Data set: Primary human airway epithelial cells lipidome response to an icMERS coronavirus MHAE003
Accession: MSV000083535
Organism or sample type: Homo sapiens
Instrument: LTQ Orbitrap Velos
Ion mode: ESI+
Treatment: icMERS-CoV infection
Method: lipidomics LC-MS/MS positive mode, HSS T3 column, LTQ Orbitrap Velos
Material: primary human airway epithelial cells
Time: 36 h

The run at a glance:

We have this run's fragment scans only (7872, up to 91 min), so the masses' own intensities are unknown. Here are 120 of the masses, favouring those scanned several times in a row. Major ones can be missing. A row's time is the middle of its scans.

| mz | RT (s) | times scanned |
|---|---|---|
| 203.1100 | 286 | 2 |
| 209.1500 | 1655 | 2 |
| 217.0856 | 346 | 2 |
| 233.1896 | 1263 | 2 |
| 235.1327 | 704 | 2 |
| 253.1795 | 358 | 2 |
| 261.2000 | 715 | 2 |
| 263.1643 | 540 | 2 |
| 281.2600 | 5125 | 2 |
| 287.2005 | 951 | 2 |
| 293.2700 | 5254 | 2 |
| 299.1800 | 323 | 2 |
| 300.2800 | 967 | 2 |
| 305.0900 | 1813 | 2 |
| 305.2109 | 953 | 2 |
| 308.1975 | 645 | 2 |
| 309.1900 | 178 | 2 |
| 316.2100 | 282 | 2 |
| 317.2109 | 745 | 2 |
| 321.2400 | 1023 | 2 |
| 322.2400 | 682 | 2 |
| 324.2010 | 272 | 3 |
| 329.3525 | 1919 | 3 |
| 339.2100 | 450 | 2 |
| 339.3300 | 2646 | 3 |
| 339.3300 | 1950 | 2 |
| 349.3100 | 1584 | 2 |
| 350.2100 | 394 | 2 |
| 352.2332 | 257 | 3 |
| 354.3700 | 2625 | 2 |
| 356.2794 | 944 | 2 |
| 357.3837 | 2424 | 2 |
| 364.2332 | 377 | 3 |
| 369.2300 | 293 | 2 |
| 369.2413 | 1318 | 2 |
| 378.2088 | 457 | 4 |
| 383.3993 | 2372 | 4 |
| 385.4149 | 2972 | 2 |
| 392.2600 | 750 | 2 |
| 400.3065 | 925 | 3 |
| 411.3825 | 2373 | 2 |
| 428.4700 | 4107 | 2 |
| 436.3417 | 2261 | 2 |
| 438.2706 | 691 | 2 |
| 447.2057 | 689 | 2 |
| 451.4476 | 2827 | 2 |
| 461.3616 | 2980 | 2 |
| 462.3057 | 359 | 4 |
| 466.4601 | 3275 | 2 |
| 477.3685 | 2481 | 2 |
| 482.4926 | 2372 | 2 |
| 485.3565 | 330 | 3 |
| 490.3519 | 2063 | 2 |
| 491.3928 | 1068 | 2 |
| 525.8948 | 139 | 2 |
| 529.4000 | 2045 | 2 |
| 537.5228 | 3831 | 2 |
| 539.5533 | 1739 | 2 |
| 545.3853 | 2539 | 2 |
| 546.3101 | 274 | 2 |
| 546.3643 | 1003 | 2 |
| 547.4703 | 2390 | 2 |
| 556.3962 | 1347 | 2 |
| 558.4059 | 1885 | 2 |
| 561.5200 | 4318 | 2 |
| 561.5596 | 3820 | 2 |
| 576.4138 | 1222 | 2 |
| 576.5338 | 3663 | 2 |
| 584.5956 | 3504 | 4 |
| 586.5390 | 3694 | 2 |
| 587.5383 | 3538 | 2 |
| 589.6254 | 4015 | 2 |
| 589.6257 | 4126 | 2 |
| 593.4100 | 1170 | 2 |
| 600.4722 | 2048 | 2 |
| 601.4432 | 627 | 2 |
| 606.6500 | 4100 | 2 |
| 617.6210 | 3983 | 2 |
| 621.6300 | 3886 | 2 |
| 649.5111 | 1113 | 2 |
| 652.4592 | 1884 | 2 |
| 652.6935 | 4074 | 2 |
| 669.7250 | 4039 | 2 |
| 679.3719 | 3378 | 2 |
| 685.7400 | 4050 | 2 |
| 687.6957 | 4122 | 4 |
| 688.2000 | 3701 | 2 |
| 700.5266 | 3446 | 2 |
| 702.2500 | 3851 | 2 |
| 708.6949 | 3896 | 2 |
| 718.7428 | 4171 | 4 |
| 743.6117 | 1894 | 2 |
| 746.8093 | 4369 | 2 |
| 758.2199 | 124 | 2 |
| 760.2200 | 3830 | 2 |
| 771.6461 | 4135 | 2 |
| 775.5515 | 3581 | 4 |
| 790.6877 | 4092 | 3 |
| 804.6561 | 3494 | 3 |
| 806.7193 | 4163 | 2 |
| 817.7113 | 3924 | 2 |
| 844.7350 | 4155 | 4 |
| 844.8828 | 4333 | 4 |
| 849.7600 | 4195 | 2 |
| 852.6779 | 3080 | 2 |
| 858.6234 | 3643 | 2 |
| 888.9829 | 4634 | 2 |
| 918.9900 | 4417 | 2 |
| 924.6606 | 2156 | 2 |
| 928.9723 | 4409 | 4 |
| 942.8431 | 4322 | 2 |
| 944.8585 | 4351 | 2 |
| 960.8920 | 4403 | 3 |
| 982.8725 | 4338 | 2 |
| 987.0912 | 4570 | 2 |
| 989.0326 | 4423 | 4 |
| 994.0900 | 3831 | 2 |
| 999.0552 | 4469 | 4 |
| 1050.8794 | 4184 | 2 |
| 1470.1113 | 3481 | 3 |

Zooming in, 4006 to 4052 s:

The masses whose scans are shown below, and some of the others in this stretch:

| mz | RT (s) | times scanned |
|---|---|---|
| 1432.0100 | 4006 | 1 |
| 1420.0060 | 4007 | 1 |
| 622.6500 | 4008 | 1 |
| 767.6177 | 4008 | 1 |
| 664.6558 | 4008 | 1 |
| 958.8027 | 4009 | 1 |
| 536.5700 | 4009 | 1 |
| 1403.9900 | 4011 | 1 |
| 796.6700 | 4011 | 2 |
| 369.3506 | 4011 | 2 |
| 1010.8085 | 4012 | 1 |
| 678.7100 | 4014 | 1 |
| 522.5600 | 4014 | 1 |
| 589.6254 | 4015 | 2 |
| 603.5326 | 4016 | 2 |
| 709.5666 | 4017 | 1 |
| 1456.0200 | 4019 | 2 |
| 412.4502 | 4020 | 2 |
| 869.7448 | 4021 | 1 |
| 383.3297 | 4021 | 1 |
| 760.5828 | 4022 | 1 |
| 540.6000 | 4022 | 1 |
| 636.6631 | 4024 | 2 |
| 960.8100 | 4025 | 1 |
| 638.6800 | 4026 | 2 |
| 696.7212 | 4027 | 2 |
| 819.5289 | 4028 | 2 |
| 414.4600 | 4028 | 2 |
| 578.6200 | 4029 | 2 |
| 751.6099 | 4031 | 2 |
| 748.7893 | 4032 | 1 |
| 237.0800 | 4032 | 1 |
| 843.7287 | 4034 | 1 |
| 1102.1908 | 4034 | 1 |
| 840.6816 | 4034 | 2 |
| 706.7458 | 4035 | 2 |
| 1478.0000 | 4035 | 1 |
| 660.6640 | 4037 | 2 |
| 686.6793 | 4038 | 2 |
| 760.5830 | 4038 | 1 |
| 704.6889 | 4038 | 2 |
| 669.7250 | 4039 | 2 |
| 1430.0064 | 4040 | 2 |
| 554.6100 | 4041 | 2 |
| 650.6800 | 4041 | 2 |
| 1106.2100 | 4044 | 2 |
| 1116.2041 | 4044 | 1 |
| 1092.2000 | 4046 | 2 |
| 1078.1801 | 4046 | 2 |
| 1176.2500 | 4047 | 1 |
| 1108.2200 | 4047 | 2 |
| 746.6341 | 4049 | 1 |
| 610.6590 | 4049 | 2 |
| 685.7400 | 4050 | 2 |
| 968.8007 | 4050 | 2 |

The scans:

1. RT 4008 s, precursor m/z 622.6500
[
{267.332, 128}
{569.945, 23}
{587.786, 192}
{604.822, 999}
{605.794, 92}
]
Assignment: Tentative composition C41H84NO2+. A better scan would help confirm this.

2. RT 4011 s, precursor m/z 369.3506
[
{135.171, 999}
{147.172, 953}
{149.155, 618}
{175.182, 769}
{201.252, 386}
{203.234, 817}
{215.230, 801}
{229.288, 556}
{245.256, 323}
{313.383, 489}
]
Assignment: Ion formula C27H45+; adduct and structure open. A better scan would help confirm this. Much of the strong signal is not assigned to this ion.

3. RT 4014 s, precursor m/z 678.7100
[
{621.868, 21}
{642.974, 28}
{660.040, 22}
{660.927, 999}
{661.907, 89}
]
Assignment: Likely inorganic or metal-containing ion. A better scan would help confirm this. Confidence 0.77.

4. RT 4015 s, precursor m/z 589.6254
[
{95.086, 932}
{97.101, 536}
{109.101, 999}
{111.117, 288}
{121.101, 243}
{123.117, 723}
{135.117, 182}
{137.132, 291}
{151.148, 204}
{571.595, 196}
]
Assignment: Ranked ion formulas (unconfirmed): C41H81O+, score 0.54. If right, neutral C41H80O, [M+H]+. Assuming C41H81O+: assigned product ions: 151.148 C11H19+, 137.132 C10H17+, 135.117 C10H15+, 123.117 C9H15+, 121.101 C9H13+, 111.117 C8H15+, 109.101 C8H13+, 97.101 C7H13+, 95.086 C7H11+.

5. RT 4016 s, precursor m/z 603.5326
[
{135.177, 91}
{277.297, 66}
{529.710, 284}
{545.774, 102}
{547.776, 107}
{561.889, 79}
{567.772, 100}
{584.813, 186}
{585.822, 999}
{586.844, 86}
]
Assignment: Ion formula C39H71O4+; adduct and structure open. A better scan would help confirm this.

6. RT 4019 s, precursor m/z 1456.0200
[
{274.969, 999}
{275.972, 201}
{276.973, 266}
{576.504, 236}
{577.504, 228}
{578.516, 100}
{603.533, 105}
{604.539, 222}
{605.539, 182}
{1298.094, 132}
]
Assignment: Tentative composition C81H149O17P2+. Another ion of the same compound would help confirm this.

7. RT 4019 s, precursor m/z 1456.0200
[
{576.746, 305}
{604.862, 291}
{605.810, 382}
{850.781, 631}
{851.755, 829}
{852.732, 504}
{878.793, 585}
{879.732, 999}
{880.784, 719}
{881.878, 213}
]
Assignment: Tentative composition C81H149O17P2+. Another ion of the same compound would help confirm this. Much of the strong signal is not assigned to this ion.

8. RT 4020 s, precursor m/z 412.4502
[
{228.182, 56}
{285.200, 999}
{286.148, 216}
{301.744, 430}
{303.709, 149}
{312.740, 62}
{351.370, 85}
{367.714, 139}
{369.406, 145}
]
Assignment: Tentative composition C27H58NO+. Much of the strong signal is not assigned to this ion.

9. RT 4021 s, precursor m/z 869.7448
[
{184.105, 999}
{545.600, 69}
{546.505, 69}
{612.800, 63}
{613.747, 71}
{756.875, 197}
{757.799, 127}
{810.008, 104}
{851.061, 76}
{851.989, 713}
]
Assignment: Tentative composition C51H102N2O6P+. A better scan would help confirm this. Much of the strong signal is not assigned to this ion.

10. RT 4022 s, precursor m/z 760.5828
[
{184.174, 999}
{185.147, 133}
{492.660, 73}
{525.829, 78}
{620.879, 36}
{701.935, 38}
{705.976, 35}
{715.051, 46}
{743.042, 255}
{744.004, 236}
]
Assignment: Tentative composition C42H83NO8P+. Much of the strong signal is not assigned to this ion.

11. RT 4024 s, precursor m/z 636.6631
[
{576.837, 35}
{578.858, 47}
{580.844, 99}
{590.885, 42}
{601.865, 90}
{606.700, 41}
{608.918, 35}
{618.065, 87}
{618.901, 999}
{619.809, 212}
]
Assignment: Ion formula C42H86NO2+; adduct and structure open. A better scan would help confirm this.

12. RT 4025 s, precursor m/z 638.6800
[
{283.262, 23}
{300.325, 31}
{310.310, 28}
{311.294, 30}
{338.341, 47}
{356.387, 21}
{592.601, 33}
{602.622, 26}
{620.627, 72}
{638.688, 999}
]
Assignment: Not annotated.

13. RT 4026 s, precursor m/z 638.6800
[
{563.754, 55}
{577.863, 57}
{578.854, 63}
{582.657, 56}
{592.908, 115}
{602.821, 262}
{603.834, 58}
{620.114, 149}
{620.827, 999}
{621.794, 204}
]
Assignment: Tentative composition C42H88NO2+. A better scan would help confirm this.

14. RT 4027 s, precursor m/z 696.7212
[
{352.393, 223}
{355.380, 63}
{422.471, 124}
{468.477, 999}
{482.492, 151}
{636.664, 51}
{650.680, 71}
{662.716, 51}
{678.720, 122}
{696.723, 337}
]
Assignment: Ranked ion formulas (unconfirmed): C45H94NO3+, score 0.44.

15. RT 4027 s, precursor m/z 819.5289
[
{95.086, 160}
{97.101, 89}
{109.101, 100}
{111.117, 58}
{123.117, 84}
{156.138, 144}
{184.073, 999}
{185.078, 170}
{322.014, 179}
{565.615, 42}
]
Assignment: By mass alone: 123.117 C9H15+, 111.117 C8H15+, 109.101 C8H13+, 97.101 C7H13+, 95.086 C7H11+.

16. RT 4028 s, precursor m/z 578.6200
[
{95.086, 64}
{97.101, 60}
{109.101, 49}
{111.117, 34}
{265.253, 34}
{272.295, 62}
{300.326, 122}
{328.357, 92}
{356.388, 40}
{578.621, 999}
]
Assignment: By mass alone: 111.117 C8H15+, 109.101 C8H13+, 97.101 C7H13+, 95.086 C7H11+. Ranked ion formulas (unconfirmed): C39H80NO+, score 0.20.

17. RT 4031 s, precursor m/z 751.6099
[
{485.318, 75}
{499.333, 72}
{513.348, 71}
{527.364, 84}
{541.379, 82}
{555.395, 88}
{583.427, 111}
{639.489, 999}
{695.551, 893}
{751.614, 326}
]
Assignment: Neutral losses: C4H8 to 695.551. Ranked ion formulas (unconfirmed): C42H89O6P2+, score 0.12.

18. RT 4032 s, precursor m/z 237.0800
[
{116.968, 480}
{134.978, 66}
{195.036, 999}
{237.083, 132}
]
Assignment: Likely inorganic or metal-containing ion. Confidence 0.93.

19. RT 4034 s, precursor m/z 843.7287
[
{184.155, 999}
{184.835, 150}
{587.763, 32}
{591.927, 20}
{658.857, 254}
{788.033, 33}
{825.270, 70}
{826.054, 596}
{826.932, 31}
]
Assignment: Ion formula C49H100N2O6P+; adduct and structure open. A better scan would help confirm this. Much of the strong signal is not assigned to this ion.

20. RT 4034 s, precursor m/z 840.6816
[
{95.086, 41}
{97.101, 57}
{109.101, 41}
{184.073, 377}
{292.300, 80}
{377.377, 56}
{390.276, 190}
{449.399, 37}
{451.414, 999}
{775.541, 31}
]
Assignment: A weak lead: PE O-44:3, C49H94NO7P, [M+H]+. Confidence 0.56.
Peaks: 95.086 C7H11+; 97.101 C7H13+; 109.101 C8H13+; 184.073 C5H15NO4P+; 292.300 C20H38N+; 377.377 C26H49O+; 390.276 C20H41NO4P+; 451.414 C29H55O3+

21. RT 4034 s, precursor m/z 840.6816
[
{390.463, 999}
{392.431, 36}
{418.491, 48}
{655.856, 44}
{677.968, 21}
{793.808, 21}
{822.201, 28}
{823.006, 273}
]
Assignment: Tentative composition C49H95NO7P+. Much of the strong signal is not assigned to this ion.

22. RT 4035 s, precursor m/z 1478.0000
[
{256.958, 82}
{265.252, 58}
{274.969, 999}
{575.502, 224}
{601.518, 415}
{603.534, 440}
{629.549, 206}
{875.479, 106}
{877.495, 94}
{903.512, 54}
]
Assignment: A weak lead: CL 72:5, C81H148O17P2, [M+Na]+. Much of the strong signal is not assigned to this ion.

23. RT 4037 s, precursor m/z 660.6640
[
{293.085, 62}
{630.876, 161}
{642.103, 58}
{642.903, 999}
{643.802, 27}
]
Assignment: Ion formula C44H86NO2+; adduct and structure open. A better scan would help confirm this. Much of the strong signal is not assigned to this ion.

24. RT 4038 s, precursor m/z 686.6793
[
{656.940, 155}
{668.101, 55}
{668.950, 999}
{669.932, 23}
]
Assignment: Ion formula C46H88NO2+; adduct and structure open. A better scan would help confirm this. Much of the strong signal is not assigned to this ion.

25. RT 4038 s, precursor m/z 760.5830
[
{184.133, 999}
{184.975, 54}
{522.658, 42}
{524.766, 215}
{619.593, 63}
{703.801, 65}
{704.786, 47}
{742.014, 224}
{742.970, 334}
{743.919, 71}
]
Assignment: Likely the lipid PC 34:1 (C42H82NO8P, [M+H]+). Confidence 0.89.
Peaks: 184.133 C10H18NO2+

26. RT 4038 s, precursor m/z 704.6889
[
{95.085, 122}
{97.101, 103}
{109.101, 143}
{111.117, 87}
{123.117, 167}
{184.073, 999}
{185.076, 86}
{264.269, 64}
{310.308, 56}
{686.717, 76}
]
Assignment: By mass alone: 123.117 C9H15+, 111.117 C8H15+, 109.101 C8H13+, 97.101 C7H13+, 95.085 C7H11+.

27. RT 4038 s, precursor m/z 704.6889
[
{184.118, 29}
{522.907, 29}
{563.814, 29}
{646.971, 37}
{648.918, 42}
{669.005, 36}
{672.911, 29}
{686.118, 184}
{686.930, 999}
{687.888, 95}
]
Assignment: Tentative composition C46H90NO3+. Another ion of the same compound would help confirm this.

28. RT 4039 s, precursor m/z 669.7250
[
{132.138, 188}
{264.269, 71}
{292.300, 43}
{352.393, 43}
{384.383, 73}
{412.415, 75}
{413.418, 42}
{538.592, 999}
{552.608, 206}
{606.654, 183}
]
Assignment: Likely inorganic or metal-containing ion. A better scan would help confirm this. Confidence 0.77.

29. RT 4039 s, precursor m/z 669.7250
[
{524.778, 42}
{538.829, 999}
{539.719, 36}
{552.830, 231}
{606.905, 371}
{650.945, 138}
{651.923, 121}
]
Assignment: Likely inorganic or metal-containing ion. A better scan would help confirm this. Confidence 0.76.

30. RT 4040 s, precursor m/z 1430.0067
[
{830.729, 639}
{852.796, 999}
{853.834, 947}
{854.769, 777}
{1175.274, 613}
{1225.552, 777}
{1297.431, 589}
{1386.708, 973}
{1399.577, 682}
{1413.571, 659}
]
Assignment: Tentative composition C79H147O17P2+. Another ion of the same compound would help confirm this. Much of the strong signal is not assigned to this ion.

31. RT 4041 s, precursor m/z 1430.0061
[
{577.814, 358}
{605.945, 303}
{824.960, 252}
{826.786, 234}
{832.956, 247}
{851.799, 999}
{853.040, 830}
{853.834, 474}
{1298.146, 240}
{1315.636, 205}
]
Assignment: Tentative composition C79H147O17P2+. Another ion of the same compound would help confirm this. Much of the strong signal is not assigned to this ion.

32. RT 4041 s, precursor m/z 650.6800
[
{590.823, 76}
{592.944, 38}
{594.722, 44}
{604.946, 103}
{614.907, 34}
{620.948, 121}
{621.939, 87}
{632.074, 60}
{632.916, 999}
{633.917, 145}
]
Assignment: Tentative composition C43H88NO2+. A better scan would help confirm this.

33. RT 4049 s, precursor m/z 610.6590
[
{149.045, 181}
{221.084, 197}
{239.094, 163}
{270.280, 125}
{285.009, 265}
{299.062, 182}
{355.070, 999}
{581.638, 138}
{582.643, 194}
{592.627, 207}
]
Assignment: Likely siloxane background ion. Confidence 0.95.

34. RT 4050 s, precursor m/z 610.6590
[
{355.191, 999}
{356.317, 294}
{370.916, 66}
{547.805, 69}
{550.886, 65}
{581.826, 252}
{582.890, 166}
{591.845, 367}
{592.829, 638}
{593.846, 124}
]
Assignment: Likely siloxane background ion. A better scan would help confirm this. Confidence 0.93.

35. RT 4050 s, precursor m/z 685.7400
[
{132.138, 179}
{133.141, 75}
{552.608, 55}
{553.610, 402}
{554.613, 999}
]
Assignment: Likely inorganic or metal-containing ion. A better scan would help confirm this. Confidence 0.71.

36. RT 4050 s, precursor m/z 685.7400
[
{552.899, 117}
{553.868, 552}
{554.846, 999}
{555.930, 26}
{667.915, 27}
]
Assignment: Likely inorganic or metal-containing ion. A better scan would help confirm this. Confidence 0.71.

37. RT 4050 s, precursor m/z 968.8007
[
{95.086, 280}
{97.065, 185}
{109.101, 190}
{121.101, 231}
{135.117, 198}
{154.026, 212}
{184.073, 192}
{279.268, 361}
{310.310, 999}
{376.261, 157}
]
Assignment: Likely formula C57H110NO8P ([M+H]+, ion C57H111NO8P+). Confidence 0.76.
Peaks: 95.086 C7H11+; 97.065 C6H9O+; 109.101 C8H13+; 121.101 C9H13+; 135.117 C10H15+; 154.026 C3H9NO4P+; 184.073 C5H15NO4P+; 279.268 C19H35O+; 310.310 C20H40NO+
Possible structures for C57H110NO8P [M+H]+ (probability): 0.10 CCCCCCCCC=CCCCCCCCC(=O)OC(COC=CCCCCCCCCCCCCCC)COP(=O)(O)OCCNC(=O)CCCCCCCCCCCCCCCCC; 0.90 not listed

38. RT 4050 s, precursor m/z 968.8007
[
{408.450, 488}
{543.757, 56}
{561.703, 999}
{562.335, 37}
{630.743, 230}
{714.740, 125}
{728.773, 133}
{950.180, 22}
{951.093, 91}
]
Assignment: Tentative composition C57H111NO8P+. A better scan would help confirm this.

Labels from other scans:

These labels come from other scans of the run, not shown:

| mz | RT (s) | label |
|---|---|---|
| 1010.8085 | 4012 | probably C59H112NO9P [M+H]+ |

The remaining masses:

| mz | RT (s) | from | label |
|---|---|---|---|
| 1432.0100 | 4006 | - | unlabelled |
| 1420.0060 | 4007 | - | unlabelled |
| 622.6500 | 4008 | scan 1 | tentatively C41H84NO2+ |
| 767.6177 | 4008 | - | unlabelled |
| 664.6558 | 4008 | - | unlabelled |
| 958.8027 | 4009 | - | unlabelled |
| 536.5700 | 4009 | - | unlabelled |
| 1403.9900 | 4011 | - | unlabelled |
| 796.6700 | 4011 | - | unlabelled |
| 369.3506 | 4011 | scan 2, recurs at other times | probably C27H45+ (the spectrum may be mixed) (perhaps background, or a peak's tail) |
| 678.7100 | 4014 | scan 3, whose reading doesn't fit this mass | unlabelled |
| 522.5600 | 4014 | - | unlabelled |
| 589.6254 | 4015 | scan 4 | unlabelled |
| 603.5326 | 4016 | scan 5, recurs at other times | probably C39H71O4+ (perhaps background, or a peak's tail) |
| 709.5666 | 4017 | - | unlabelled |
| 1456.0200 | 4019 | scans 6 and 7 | tentatively C81H149O17P2+ |
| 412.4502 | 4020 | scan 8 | tentatively C27H58NO+ (the spectrum may be mixed) |
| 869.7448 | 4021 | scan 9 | tentatively C51H102N2O6P+ (the spectrum may be mixed) |
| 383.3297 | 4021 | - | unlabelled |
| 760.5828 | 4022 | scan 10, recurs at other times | tentatively C42H83NO8P+ (the spectrum may be mixed) (perhaps background, or a peak's tail) |
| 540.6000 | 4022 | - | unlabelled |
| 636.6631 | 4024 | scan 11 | probably C42H86NO2+ |
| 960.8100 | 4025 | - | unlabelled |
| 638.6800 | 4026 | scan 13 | tentatively C42H88NO2+ |
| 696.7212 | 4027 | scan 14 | unlabelled |
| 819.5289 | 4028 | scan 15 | unlabelled |
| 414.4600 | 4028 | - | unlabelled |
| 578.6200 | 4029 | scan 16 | unlabelled |
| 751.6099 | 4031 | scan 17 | unlabelled |
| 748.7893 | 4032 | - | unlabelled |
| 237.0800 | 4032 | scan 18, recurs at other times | probably an inorganic or metal-containing ion (perhaps background, or a peak's tail) |
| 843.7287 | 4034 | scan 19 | probably C49H100N2O6P+ (the spectrum may be mixed) |
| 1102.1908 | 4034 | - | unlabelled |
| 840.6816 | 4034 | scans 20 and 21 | tentatively PE O-44:3, C49H94NO7P [M+H]+ |
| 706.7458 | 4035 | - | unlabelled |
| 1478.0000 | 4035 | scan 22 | tentatively CL 72:5, C81H148O17P2 [M+Na]+ (the spectrum may be mixed) |
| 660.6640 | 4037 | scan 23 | probably C44H86NO2+ (the spectrum may be mixed) |
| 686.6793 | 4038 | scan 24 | probably C46H88NO2+ (the spectrum may be mixed) |
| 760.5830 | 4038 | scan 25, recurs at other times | likely PC 34:1, C42H82NO8P [M+H]+ (perhaps background, or a peak's tail) |
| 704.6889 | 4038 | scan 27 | tentatively C46H90NO3+ |
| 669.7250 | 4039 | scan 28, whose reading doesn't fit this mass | unlabelled |
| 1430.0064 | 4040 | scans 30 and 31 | tentatively C79H147O17P2+ (the spectrum may be mixed) |
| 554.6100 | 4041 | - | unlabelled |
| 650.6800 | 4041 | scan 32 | tentatively C43H88NO2+ |
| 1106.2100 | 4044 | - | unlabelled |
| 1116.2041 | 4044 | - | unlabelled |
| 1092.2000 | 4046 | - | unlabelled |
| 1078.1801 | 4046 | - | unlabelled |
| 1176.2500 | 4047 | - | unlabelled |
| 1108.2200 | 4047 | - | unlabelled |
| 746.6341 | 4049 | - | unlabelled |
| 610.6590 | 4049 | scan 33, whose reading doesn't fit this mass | unlabelled |
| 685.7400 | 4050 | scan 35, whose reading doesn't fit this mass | unlabelled |
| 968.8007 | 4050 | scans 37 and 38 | probably C57H110NO8P [M+H]+ |